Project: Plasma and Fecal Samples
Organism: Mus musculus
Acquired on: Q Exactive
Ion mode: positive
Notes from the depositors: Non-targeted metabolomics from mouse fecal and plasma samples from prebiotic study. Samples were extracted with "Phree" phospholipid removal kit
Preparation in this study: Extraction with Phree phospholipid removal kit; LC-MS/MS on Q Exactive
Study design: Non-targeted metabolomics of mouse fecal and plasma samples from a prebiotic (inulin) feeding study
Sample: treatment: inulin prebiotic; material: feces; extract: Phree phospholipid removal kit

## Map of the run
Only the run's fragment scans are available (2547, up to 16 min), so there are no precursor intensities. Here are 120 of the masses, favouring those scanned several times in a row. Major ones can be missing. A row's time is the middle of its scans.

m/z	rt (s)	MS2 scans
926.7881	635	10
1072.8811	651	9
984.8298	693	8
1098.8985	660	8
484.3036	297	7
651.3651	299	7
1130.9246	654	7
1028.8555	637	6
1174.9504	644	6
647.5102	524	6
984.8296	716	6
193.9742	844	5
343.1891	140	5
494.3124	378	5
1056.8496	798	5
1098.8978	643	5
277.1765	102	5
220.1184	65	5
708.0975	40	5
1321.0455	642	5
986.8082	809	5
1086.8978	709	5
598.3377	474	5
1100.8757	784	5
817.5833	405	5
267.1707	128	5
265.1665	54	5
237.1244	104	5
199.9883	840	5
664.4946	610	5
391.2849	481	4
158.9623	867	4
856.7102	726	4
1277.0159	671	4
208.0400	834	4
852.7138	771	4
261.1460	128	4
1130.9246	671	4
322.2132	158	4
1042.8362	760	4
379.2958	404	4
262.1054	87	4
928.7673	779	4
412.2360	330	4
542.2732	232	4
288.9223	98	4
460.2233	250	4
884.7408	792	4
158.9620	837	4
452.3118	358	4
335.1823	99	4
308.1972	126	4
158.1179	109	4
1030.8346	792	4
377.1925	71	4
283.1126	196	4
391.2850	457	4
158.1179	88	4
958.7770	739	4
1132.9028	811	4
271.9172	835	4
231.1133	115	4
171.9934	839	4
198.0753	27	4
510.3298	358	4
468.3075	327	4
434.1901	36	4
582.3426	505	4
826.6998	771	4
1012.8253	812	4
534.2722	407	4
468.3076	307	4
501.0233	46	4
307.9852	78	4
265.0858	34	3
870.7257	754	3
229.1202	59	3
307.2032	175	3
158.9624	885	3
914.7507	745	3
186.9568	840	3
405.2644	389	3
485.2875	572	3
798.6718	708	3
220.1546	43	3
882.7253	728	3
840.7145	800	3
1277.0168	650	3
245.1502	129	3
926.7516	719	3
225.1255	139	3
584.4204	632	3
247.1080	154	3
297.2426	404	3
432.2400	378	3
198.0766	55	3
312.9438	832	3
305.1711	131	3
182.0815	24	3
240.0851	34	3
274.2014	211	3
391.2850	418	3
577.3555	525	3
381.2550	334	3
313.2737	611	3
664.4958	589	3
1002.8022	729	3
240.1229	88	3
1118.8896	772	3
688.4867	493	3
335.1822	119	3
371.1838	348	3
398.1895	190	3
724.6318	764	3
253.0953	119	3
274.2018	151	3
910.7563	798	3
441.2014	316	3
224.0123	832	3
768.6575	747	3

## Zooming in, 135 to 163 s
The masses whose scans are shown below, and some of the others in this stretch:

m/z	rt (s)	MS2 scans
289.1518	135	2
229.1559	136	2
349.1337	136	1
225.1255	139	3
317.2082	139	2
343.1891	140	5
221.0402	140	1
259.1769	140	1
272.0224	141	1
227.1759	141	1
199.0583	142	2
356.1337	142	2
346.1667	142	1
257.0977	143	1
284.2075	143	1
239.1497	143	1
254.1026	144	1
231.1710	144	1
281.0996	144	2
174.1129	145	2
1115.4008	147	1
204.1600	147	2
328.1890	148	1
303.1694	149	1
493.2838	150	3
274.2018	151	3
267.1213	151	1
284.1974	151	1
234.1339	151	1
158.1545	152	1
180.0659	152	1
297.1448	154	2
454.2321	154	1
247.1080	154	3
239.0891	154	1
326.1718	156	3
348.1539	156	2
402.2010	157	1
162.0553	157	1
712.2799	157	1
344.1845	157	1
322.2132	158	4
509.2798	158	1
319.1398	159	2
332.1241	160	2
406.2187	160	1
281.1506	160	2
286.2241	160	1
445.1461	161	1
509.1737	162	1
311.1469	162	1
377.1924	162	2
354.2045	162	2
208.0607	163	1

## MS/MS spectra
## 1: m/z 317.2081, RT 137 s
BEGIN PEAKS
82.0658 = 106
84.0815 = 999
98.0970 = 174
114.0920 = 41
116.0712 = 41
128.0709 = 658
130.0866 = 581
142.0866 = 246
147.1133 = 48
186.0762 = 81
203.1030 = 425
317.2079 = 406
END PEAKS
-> Likely formula C15H28N2O5 ([M+H]+, ion C15H29N2O5+).
Peak formulas, by exact mass: 82.0658: C5H8N+ | 84.0815: C5H10N+ | 98.0970: C6H12N+ | 114.0920: C6H12NO+ | 116.0712: C5H10NO2+ | 128.0709: C6H10NO2+ (C9H19NO3 lost) | 130.0866: C6H12NO2+ (C9H17NO3 lost) | 142.0866: C7H12NO2+ (C8H17NO3 lost) | 147.1133: C6H15N2O2+ (C9H14O3 lost) | 186.0762: C8H12NO4+ (C7H17NO lost) | 203.1030: C8H15N2O4+ (C7H14O lost) | 317.2079: C15H29N2O5+ (precursor)

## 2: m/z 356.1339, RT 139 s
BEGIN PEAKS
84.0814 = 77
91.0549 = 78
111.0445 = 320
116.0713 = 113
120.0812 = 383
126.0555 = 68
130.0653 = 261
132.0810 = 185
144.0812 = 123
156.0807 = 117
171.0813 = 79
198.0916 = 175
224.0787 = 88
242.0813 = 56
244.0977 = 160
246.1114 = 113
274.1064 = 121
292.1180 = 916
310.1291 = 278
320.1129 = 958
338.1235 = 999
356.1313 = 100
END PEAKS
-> Likely formula C16H21NO8 ([M+H]+, ion C16H22NO8+).
Ranked candidates for C16H21NO8 [M+H]+: COC1C(C(=O)NC(Cc2ccccc2)C(=O)O)OC(O)C(O)C1O (in silico) (10%) | COC1C(O)OC(C(=O)NC(Cc2ccccc2)C(=O)O)C(O)C1O (in silico) (3%) | not listed (87%)
Peak formulas, by exact mass: 84.0814: C5H10N+ | 91.0549: C7H7+ | 111.0445: C6H7O2+ | 116.0713: C5H10NO2+ | 120.0812: C8H10N+ | 126.0555: C6H8NO2+ | 130.0653: C9H8N+ | 132.0810: C9H10N+ | 144.0812: C10H10N+ | 156.0807: C11H10N+ | 171.0813: C12H11O+ (C4H11NO7 lost) | 198.0916: C13H12NO+ | 242.0813: C14H12NO3+ | 244.0977: C14H14NO3+ | 274.1064: C12H18O7+• | 292.1180: C15H18NO5+ (CH2O2 + H2O lost) | 310.1291: C15H20NO6+ (CH2O2 lost) | 320.1129: C16H18NO6+ (2 H2O lost) | 338.1235: C16H20NO7+ (H2O lost) | 356.1313: C16H22NO8+ (precursor)

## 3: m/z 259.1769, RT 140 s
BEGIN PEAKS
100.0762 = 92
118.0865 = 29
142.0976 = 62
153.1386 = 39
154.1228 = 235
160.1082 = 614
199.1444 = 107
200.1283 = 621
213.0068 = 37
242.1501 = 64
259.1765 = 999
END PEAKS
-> Likely formula C11H22N4O3 ([M+H]+, ion C11H23N4O3+). Class: Carboxylic acids and derivatives.
Ranked candidates for C11H22N4O3 [M+H]+: CC(C)C(NC(=O)CCCCNC(=N)N)C(=O)O (in silico) (19%) | not listed (81%)
Peak formulas, by exact mass: 100.0762: C5H10NO+ (C6H13N3O2 lost) | 118.0865: C5H12NO2+ (C6H11N3O lost) | 142.0976: C6H12N3O+ (C5H11NO2 lost) | 153.1386: C9H17N2+ (C2H6N2O3 lost) | 154.1228: C9H16NO+ (C2H7N3O2 lost) | 160.1082: C6H14N3O2+ (C5H9NO lost) | 199.1444: C10H19N2O2+ (CH4N2O lost) | 200.1283: C10H18NO3+ (CH5N3 lost) | 242.1501: C11H20N3O3+ (NH3 lost) | 259.1765: C11H23N4O3+ (precursor)

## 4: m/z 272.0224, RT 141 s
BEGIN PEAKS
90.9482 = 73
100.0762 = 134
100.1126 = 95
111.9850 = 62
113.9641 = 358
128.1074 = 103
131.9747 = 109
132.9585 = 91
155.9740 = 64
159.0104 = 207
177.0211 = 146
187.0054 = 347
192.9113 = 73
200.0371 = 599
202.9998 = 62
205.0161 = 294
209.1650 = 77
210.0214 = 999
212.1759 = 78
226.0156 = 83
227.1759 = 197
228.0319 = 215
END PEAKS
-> Precursor loses CO2 to 228.0319. No formula scored well. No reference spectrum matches.

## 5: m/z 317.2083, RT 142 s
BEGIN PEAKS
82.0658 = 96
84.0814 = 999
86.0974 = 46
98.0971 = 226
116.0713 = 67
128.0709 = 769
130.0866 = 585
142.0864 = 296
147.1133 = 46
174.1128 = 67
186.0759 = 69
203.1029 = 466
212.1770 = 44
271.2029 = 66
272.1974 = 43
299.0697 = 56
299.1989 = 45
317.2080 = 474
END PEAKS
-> Likely formula C15H28N2O5 ([M+H]+, ion C15H29N2O5+). Class: Carboxylic acids and derivatives.
Peak formulas, by exact mass: 82.0658: C5H8N+ | 84.0814: C5H10N+ | 86.0974: C5H12N+ | 98.0971: C6H12N+ | 116.0713: C5H10NO2+ | 128.0709: C6H10NO2+ (C9H19NO3 lost) | 130.0866: C6H12NO2+ (C9H17NO3 lost) | 142.0864: C7H12NO2+ (C8H17NO3 lost) | 147.1133: C6H15N2O2+ (C9H14O3 lost) | 174.1128: C8H16NO3+ (C7H13NO2 lost) | 186.0759: C8H12NO4+ (C7H17NO lost) | 203.1029: C8H15N2O4+ (C7H14O lost) | 271.2029: C14H27N2O3+ (CH2O2 lost) | 317.2080: C15H29N2O5+ (precursor)

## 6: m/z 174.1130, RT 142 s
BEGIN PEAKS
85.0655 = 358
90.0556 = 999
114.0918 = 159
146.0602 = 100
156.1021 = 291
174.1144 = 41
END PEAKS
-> Likely formula C8H15NO3 ([M+H]+, ion C8H16NO3+).
Peak formulas, by exact mass: 85.0655: C5H9O+ (C3H7NO2 lost) | 90.0556: C3H8NO2+ (C5H8O lost) | 114.0918: C6H12NO+ (C2H4O2 lost) | 156.1021: C8H14NO2+ (H2O lost) | 174.1144: C8H16NO3+ (precursor)

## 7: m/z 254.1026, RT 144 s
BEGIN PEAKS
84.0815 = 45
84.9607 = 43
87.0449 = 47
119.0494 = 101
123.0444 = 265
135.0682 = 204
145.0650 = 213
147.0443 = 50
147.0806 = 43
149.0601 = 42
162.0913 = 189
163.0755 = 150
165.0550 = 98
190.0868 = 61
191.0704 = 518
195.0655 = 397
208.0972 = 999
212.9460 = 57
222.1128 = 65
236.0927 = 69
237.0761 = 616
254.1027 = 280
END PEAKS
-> Ion formula C12H16NO5+; adduct and structure open.
Peak formulas, by exact mass: 84.0815: C5H10N+ (C7H6O5 lost) | 87.0449: C4H7O2+ (C8H9NO3 lost) | 119.0494: C8H7O+ (C4H9NO4 lost) | 123.0444: C7H7O2+ (C5H9NO3 lost) | 135.0682: C8H9NO+• | 145.0650: C10H9O+ (C2H7NO4 lost) | 147.0443: C9H7O2+ (C3H9NO3 lost) | 147.0806: C10H11O+ (C2H5NO4 lost) | 149.0601: C9H9O2+ (C3H7NO3 lost) | 162.0913: C10H12NO+ (C2H4O4 lost) | 163.0755: C10H11O2+ (C2H5NO3 lost) | 165.0550: C9H9O3+ (C3H7NO2 lost) | 190.0868: C11H12NO2+ (CH2O2 + H2O lost) | 191.0704: C11H11O3+ (CH5NO2 lost) | 195.0655: C10H11O4+ (C2H5NO lost) | 208.0972: C11H14NO3+ (CH2O2 lost) | 236.0927: C12H14NO4+ (H2O lost) | 237.0761: C12H13O5+ (NH3 lost) | 254.1027: C12H16NO5+ (precursor)

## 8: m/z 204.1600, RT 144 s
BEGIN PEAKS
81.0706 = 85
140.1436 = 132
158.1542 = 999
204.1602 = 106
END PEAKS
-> Likely formula C10H21NO3 ([M+H]+, ion C10H22NO3+). Class: Carboxylic acids and derivatives.
Ranked candidates for C10H21NO3 [M+H]+: 2-(2-hydroxybutylamino)-4-methylpentanoic acid, CCC(O)CNC(CC(C)C)C(=O)O (21%) | 2-(3-hydroxybutan-2-ylamino)-4-methylpentanoic acid, CC(C)CC(NC(C)C(C)O)C(=O)O (16%) | not listed (63%)
Peak formulas, by exact mass: 81.0706: C6H9+ | 140.1436: C9H18N+ (CH2O2 + H2O lost) | 158.1542: C9H20NO+ (CH2O2 lost) | 204.1602: C10H22NO3+ (precursor)

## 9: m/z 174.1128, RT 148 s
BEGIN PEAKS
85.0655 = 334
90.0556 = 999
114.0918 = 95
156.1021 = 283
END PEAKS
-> Likely formula C8H15NO3 ([M+H]+, ion C8H16NO3+).
Peak formulas, by exact mass: 85.0655: C5H9O+ (C3H7NO2 lost) | 90.0556: C3H8NO2+ (C5H8O lost) | 114.0918: C6H12NO+ (C2H4O2 lost) | 156.1021: C8H14NO2+ (H2O lost)

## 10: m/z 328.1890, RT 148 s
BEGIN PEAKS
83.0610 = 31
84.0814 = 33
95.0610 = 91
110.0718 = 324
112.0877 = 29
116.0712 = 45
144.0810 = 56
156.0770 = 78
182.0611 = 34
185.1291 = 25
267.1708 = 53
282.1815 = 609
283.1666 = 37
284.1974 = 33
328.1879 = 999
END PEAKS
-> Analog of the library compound (CCCCCCCCC(=O)NC(Cc1c[nH]cn1)C(=O)O); mass difference +31.9898, +O2. That gives C15H25N3O5 ([M+H]+). Reads as two more oxygens. Treat the relationship as a lead only.
Peak formulas, by exact mass: 83.0610: C4H7N2+ | 84.0814: C5H10N+ | 95.0610: C5H7N2+ | 110.0718: C5H8N3+ | 112.0877: C5H10N3+ | 116.0712: C5H10NO2+ | 144.0810: C10H10N+ | 156.0770: C6H10N3O2+ (C9H16O3 lost) | 267.1708: C14H23N2O3+ (CH3NO2 lost) | 282.1815: C14H24N3O3+ (CH2O2 lost) | 283.1666: C14H23N2O4+ (CH3NO lost) | 284.1974: C14H26N3O3+ (CO2 lost) | 328.1879: C15H26N3O5+ (precursor)

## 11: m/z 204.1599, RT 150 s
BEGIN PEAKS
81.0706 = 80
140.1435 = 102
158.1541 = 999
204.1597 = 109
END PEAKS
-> Likely formula C10H21NO3 ([M+H]+, ion C10H22NO3+). Class: Carboxylic acids and derivatives.
Ranked candidates for C10H21NO3 [M+H]+: NC(CCCCCCCCO)C(=O)O (in silico) (17%) | not listed (83%)
Peak formulas, by exact mass: 81.0706: C6H9+ | 140.1435: C9H18N+ (CH2O2 + H2O lost) | 158.1541: C9H20NO+ (CH2O2 lost) | 204.1597: C10H22NO3+ (precursor)

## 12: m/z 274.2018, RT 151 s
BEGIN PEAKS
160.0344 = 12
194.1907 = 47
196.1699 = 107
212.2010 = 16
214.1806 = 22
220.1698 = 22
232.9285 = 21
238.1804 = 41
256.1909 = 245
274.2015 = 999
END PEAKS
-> Likely formula C14H27NO4 ([M+H]+, ion C14H28NO4+).
Peak formulas, by exact mass: 194.1907: C13H24N+ (CH4O4 lost) | 196.1699: C12H22NO+ (C2H6O3 lost) | 212.2010: C13H26NO+ (CH2O3 lost) | 214.1806: C12H24NO2+ (C2H4O2 lost) | 220.1698: C14H22NO+ (3 H2O lost) | 238.1804: C14H24NO2+ (2 H2O lost) | 256.1909: C14H26NO3+ (H2O lost) | 274.2015: C14H28NO4+ (precursor)

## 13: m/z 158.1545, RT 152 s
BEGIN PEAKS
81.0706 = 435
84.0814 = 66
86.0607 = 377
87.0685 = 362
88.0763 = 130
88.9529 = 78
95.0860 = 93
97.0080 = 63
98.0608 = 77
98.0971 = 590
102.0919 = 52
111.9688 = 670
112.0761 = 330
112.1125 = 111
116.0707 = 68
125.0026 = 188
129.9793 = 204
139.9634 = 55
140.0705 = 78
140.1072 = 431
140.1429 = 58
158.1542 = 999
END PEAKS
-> Best ion formula, uncertain: C9H20NO+. May be an in-source fragment.

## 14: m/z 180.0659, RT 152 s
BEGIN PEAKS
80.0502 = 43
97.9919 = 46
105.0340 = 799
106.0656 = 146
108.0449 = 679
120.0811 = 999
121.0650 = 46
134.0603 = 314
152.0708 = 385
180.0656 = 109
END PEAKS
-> Ion formula C9H10NO3+; adduct and structure open.
Peak formulas, by exact mass: 80.0502: C5H6N+ (C4H4O3 lost) | 105.0340: C7H5O+ (C2H5NO2 lost) | 106.0656: C7H8N+ (C2H2O3 lost) | 108.0449: C6H6NO+ (C3H4O2 lost) | 121.0650: C8H9O+ (CHNO2 lost) | 134.0603: C8H8NO+ (CH2O2 lost) | 152.0708: C8H10NO2+ (CO lost) | 180.0656: C9H10NO3+ (precursor)

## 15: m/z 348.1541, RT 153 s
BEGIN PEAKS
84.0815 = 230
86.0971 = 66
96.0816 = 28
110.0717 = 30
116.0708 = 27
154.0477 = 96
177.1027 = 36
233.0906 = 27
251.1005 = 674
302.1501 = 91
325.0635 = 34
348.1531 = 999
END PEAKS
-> Likely formula C15H23N3O5 ([M+Na]+, ion C15H23N3NaO5+).
Ranked candidates for C15H23N3O5 [M+Na]+: O=C(O)C1CCCN1C(=O)C1CCCN1C(=O)C1CC(O)CN1 (20%) | CC(=O)NC(C)C(=O)N1CCCC1C(=O)N1CCCC1C(=O)O (in silico) (9%) | not listed (71%)
Peak formulas, by exact mass: 84.0815: C5H10N+ | 86.0971: C5H12N+ | 96.0816: C6H10N+ | 110.0717: C5H8N3+ | 116.0708: C5H10NO2+ | 154.0477: C5H9NNaO3+ (C10H14N2O2 lost) | 177.1027: C10H13N2O+ (C5H10NNaO4 lost) | 233.0906: C10H14N2NaO3+ (C5H9NO2 lost) | 251.1005: C10H16N2NaO4+ (C5H7NO lost) | 348.1531: C15H23N3NaO5+ (precursor)

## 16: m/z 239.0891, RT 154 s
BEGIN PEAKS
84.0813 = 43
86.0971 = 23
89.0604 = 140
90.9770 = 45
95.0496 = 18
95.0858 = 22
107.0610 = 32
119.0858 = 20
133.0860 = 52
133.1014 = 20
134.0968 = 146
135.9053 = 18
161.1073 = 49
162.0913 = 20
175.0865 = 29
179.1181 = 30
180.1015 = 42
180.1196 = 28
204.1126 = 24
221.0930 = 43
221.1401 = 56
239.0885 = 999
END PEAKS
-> Small ions: 134.0968 C9H12N+, 107.0610 C6H7N2+, 95.0858 C7H11+, 95.0496 C6H7O+, 89.0604 C4H9O2+, 86.0971 C5H12N+, 84.0813 C5H10N+. Often a marker: 89.0604 (polyethylene glycol unit), 86.0971 (leucine or isoleucine immonium), 84.0813 (lysine or pipecolate immonium); isomers are possible. No formula scored well. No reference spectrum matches.

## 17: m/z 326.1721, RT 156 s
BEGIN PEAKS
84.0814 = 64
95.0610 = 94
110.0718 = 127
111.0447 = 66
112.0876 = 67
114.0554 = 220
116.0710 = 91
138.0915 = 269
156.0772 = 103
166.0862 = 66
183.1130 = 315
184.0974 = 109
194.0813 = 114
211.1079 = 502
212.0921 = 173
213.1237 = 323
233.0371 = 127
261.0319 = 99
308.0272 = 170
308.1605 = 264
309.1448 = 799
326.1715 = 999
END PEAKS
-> Elutes with scan 15, and together they fit one molecule, C15H23N3O5, as [M+Na]+ there and [M+H]+ here. The ion is then C15H24N3O5+.
Peak formulas, by exact mass: 84.0814: C5H10N+ | 95.0610: C5H7N2+ | 110.0718: C5H8N3+ | 111.0447: C6H7O2+ | 112.0876: C5H10N3+ | 114.0554: C5H8NO2+ | 116.0710: C5H10NO2+ | 138.0915: C8H12NO+ (C7H12N2O4 lost) | 156.0772: C6H10N3O2+ (C9H14O3 lost) | 166.0862: C9H12NO2+ (C6H12N2O3 lost) | 183.1130: C9H15N2O2+ (C6H9NO3 lost) | 184.0974: C9H14NO3+ (C6H10N2O2 lost) | 194.0813: C10H12NO3+ (C5H12N2O2 lost) | 211.1079: C10H15N2O3+ (C5H9NO2 lost) | 212.0921: C10H14NO4+ (C5H10N2O lost) | 213.1237: C10H17N2O3+ (C5H7NO2 lost) | 308.1605: C15H22N3O4+ (H2O lost) | 309.1448: C15H21N2O5+ (NH3 lost) | 326.1715: C15H24N3O5+ (precursor)

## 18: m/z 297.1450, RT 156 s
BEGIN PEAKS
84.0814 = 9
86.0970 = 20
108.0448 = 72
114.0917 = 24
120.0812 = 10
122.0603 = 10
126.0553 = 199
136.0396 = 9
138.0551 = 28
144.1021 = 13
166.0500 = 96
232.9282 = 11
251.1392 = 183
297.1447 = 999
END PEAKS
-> Likely formula C14H20N2O5 ([M+H]+, ion C14H21N2O5+). Class: Carboxylic acids and derivatives.
Peak formulas, by exact mass: 84.0814: C5H10N+ | 86.0970: C5H12N+ | 108.0448: C6H6NO+ (C8H15NO4 lost) | 114.0917: C6H12NO+ (C8H9NO4 lost) | 120.0812: C8H10N+ (C6H11NO5 lost) | 122.0603: C7H8NO+ (C7H13NO4 lost) | 126.0553: C6H8NO2+ (C8H13NO3 lost) | 136.0396: C7H6NO2+ (C7H15NO3 lost) | 138.0551: C7H8NO2+ (C7H13NO3 lost) | 144.1021: C7H14NO2+ (C7H7NO3 lost) | 166.0500: C8H8NO3+ (C6H13NO2 lost) | 251.1392: C13H19N2O3+ (CH2O2 lost) | 297.1447: C14H21N2O5+ (precursor)

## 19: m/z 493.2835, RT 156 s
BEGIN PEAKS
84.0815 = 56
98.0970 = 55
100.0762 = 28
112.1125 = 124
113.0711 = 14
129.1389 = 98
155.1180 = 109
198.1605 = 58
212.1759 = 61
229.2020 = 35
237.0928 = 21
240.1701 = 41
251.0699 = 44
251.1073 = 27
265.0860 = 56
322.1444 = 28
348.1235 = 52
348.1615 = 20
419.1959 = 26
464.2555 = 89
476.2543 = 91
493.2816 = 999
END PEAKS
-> [M+H]+ of C28H36N4O4; a weak lead is O=C1C2c3cc(ccc3OC2c2ccc(O)cc2)C2CC(O)=NCCCN1CCCCNCCCN2 or something close to it. Class: 2-arylbenzofuran flavonoids.
Ranked candidates for C28H36N4O4 [M+H]+: O=C1C2c3cc(ccc3OC2c2ccc(O)cc2)C2CC(O)=NCCCN1CCCCNCCCN2 (42%) | O=C1CC2NCCCNCCCCN(CCCN1)C(=O)C1c3c(cccc32)OC1c1ccc(O)cc1 (13%) | O=C1CC2NCCCNCCCCN(CCCN1)C(=O)C=Cc1ccc(O)c(c1)Oc1ccc2cc1 (6%) | not listed (39%)
Peak formulas, by exact mass: 84.0815: C5H10N+ | 98.0970: C6H12N+ | 100.0762: C5H10NO+ | 112.1125: C7H14N+ | 113.0711: C5H9N2O+ | 129.1389: C7H17N2+ | 155.1180: C8H15N2O+ | 198.1605: C10H20N3O+ | 212.1759: C11H22N3O+ | 229.2020: C11H25N4O+ | 237.0928: C16H13O2+ | 240.1701: C12H22N3O2+ | 251.1073: C17H15O2+ | 265.0860: C17H13O3+ | 322.1444: C20H20NO3+ (C8H17N3O lost) | 348.1235: C21H18NO4+ (C7H19N3 lost) | 348.1615: C22H22NO3+ (C6H15N3O lost) | 419.1959: C25H27N2O4+ (C3H10N2 lost) | 464.2555: C27H34N3O4+ (CH3N lost) | 476.2543: C28H34N3O4+ (NH3 lost) | 493.2816: C28H37N4O4+ (precursor)

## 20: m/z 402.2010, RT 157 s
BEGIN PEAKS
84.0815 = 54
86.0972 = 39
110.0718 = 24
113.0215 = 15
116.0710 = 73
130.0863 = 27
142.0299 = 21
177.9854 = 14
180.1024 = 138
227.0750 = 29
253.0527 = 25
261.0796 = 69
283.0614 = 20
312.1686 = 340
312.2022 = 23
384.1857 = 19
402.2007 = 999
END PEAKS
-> Best ion formula, uncertain: C19H29N3NaO5+. Another ion of the same compound would help confirm this.
Peak formulas, by exact mass: 84.0815: C5H10N+ | 86.0972: C5H12N+ | 110.0718: C5H8N3+ | 113.0215: C3H6NaO3+ | 116.0710: C5H10NO2+ | 130.0863: C6H12NO2+ | 177.9854: C4HN3NaO4+ | 180.1024: C10H14NO2+ | 312.1686: C16H23N3NaO2+ (C3H6O3 lost) | 402.2007: C19H29N3NaO5+ (precursor)

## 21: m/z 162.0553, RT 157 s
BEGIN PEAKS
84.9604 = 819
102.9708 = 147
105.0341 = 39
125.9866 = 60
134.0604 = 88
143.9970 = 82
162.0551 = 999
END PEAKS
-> Best ion formula, uncertain: C9H8NO2+.

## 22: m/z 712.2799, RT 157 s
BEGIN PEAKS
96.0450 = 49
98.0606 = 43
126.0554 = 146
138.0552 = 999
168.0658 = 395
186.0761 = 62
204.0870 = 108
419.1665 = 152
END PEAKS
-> Likely formula C28H45N3O18 ([M+H]+, ion C28H46N3O18+).
Peak formulas, by exact mass: 96.0450: C5H6NO+ | 98.0606: C5H8NO+ | 126.0554: C6H8NO2+ | 138.0552: C7H8NO2+ | 168.0658: C8H10NO3+ | 186.0761: C8H12NO4+ | 204.0870: C8H14NO5+ | 419.1665: C17H27N2O10+

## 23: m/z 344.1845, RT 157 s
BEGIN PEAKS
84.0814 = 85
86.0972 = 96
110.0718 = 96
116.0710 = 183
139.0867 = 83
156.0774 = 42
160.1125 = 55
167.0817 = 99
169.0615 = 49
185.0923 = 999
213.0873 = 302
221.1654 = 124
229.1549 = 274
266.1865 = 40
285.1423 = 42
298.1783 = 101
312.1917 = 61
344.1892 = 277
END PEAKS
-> Likely formula C15H25N3O6 ([M+H]+, ion C15H26N3O6+).
Peak formulas, by exact mass: 84.0814: C5H10N+ | 86.0972: C5H12N+ | 110.0718: C5H8N3+ | 116.0710: C5H10NO2+ | 139.0867: C7H11N2O+ | 156.0774: C6H10N3O2+ (C9H16O4 lost) | 160.1125: C11H14N+ (C4H12N2O6 lost) | 167.0817: C8H11N2O2+ (C7H15NO4 lost) | 169.0615: C7H9N2O3+ (C8H17NO3 lost) | 185.0923: C8H13N2O3+ (C7H13NO3 lost) | 213.0873: C9H13N2O4+ (C6H13NO2 lost) | 221.1654: C13H21N2O+ (C2H5NO5 lost) | 229.1549: C11H21N2O3+ (C4H5NO3 lost) | 266.1865: C14H24N3O2+ (CH2O4 lost) | 298.1783: C14H24N3O4+ (CH2O2 lost)

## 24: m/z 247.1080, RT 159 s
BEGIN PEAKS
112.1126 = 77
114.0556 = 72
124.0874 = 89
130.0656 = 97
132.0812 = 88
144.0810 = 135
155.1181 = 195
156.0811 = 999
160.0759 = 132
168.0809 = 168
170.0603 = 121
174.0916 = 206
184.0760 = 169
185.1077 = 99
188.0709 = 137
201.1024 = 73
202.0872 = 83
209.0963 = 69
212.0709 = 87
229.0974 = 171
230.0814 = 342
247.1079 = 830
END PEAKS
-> Likely formula C13H14N2O3 ([M+H]+, ion C13H15N2O3+).
Ranked candidates for C13H14N2O3 [M+H]+: O=C(O)C1Cc2c([nH]c3ccccc23)C(CO)N1 (43%) | 2-amino-5-(1H-indol-3-yl)-4-oxopentanoic acid, NC(CC(=O)Cc1c[nH]c2ccccc12)C(=O)O (4%) | not listed (53%)
Peak formulas, by exact mass: 114.0556: C5H8NO2+ (C8H7NO lost) | 130.0656: C9H8N+ (C4H7NO3 lost) | 132.0812: C9H10N+ (C4H5NO3 lost) | 144.0810: C10H10N+ (C3H5NO3 lost) | 156.0811: C11H10N+ (C2H5NO3 lost) | 160.0759: C10H10NO+ (C3H5NO2 lost) | 168.0809: C12H10N+ (CH5NO3 lost) | 170.0603: C11H8NO+ (C2H7NO2 lost) | 174.0916: C11H12NO+ (C2H3NO2 lost) | 184.0760: C12H10NO+ (CH5NO2 lost) | 185.1077: C12H13N2+ (CH2O3 lost) | 188.0709: C11H10NO2+ (C2H5NO lost) | 201.1024: C12H13N2O+ (CH2O2 lost) | 202.0872: C12H12NO2+ (CH3NO lost) | 212.0709: C13H10NO2+ (H2O + NH3 lost) | 229.0974: C13H13N2O2+ (H2O lost) | 230.0814: C13H12NO3+ (NH3 lost) | 247.1079: C13H15N2O3+ (precursor)

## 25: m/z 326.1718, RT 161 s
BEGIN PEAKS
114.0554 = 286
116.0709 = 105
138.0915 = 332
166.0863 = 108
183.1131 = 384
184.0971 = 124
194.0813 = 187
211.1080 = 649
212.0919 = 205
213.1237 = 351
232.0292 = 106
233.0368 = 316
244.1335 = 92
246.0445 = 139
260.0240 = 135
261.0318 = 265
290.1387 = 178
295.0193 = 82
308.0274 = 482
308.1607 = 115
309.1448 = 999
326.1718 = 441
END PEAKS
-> Elutes with scan 15, and the two masses fit one molecule, C15H23N3O5, as [M+Na]+ there and [M+H]+ here. So this ion is probably C15H24N3O5+.
Peak formulas, by exact mass: 114.0554: C5H8NO2+ | 116.0709: C5H10NO2+ | 138.0915: C8H12NO+ (C7H12N2O4 lost) | 166.0863: C9H12NO2+ (C6H12N2O3 lost) | 183.1131: C9H15N2O2+ (C6H9NO3 lost) | 184.0971: C9H14NO3+ (C6H10N2O2 lost) | 194.0813: C10H12NO3+ (C5H12N2O2 lost) | 211.1080: C10H15N2O3+ (C5H9NO2 lost) | 212.0919: C10H14NO4+ (C5H10N2O lost) | 213.1237: C10H17N2O3+ (C5H7NO2 lost) | 308.1607: C15H22N3O4+ (H2O lost) | 309.1448: C15H21N2O5+ (NH3 lost) | 326.1718: C15H24N3O5+ (precursor)

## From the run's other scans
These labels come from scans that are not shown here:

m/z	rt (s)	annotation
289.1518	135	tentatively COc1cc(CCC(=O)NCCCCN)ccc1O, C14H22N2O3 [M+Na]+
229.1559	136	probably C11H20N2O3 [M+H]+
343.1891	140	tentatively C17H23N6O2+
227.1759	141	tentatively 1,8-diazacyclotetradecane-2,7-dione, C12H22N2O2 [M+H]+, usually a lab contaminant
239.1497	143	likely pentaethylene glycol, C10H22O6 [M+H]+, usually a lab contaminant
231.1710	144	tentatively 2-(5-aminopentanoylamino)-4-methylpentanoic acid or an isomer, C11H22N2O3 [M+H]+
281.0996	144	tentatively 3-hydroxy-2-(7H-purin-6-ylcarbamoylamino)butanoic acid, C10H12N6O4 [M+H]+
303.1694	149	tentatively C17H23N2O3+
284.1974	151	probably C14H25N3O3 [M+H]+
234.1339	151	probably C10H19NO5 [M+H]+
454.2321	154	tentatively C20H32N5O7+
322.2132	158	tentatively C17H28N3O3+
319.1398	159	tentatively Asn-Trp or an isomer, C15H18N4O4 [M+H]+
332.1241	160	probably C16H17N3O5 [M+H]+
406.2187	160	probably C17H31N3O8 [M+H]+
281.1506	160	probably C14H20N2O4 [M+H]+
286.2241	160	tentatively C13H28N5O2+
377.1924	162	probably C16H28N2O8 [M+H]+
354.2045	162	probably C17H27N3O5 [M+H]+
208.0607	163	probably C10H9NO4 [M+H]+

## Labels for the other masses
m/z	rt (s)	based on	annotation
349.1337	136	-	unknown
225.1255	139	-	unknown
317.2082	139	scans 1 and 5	probably C15H28N2O5 [M+H]+
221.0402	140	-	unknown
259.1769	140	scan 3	probably C11H22N4O3 [M+H]+
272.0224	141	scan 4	unknown
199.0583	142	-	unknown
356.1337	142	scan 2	probably C16H21NO8 [M+H]+
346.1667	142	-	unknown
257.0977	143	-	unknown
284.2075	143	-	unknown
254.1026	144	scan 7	C12H16NO5+
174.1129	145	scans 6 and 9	probably C8H15NO3 [M+H]+
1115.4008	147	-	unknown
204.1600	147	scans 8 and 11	probably C10H21NO3 [M+H]+
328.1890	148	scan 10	probably C15H25N3O5 [M+H]+
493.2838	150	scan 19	tentatively O=C1C2c3cc(ccc3OC2c2ccc(O)cc2)C2CC(O)=NCCCN1CCCCNCCCN2 or an isomer, C28H36N4O4 [M+H]+
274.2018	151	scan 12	probably C14H27NO4 [M+H]+
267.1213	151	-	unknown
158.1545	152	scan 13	tentatively C9H20NO+
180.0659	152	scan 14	C9H10NO3+
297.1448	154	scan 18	probably C14H20N2O5 [M+H]+
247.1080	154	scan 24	probably C13H14N2O3 [M+H]+
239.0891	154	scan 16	unknown
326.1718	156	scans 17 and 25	probably C15H23N3O5 [M+H]+
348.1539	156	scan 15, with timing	probably [M+Na]+ of the molecule that gives 326.1718 (C15H23N3O5)
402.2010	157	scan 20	tentatively C19H29N3NaO5+
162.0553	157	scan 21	tentatively C9H8NO2+
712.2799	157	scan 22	probably C28H45N3O18 [M+H]+
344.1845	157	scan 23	probably C15H25N3O6 [M+H]+
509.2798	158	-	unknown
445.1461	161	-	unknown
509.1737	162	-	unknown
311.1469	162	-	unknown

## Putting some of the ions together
- At 156 s, 2 masses probably come from one molecule, C15H23N3O5: 326.1718 [M+H]+ and 348.1539 [M+Na]+.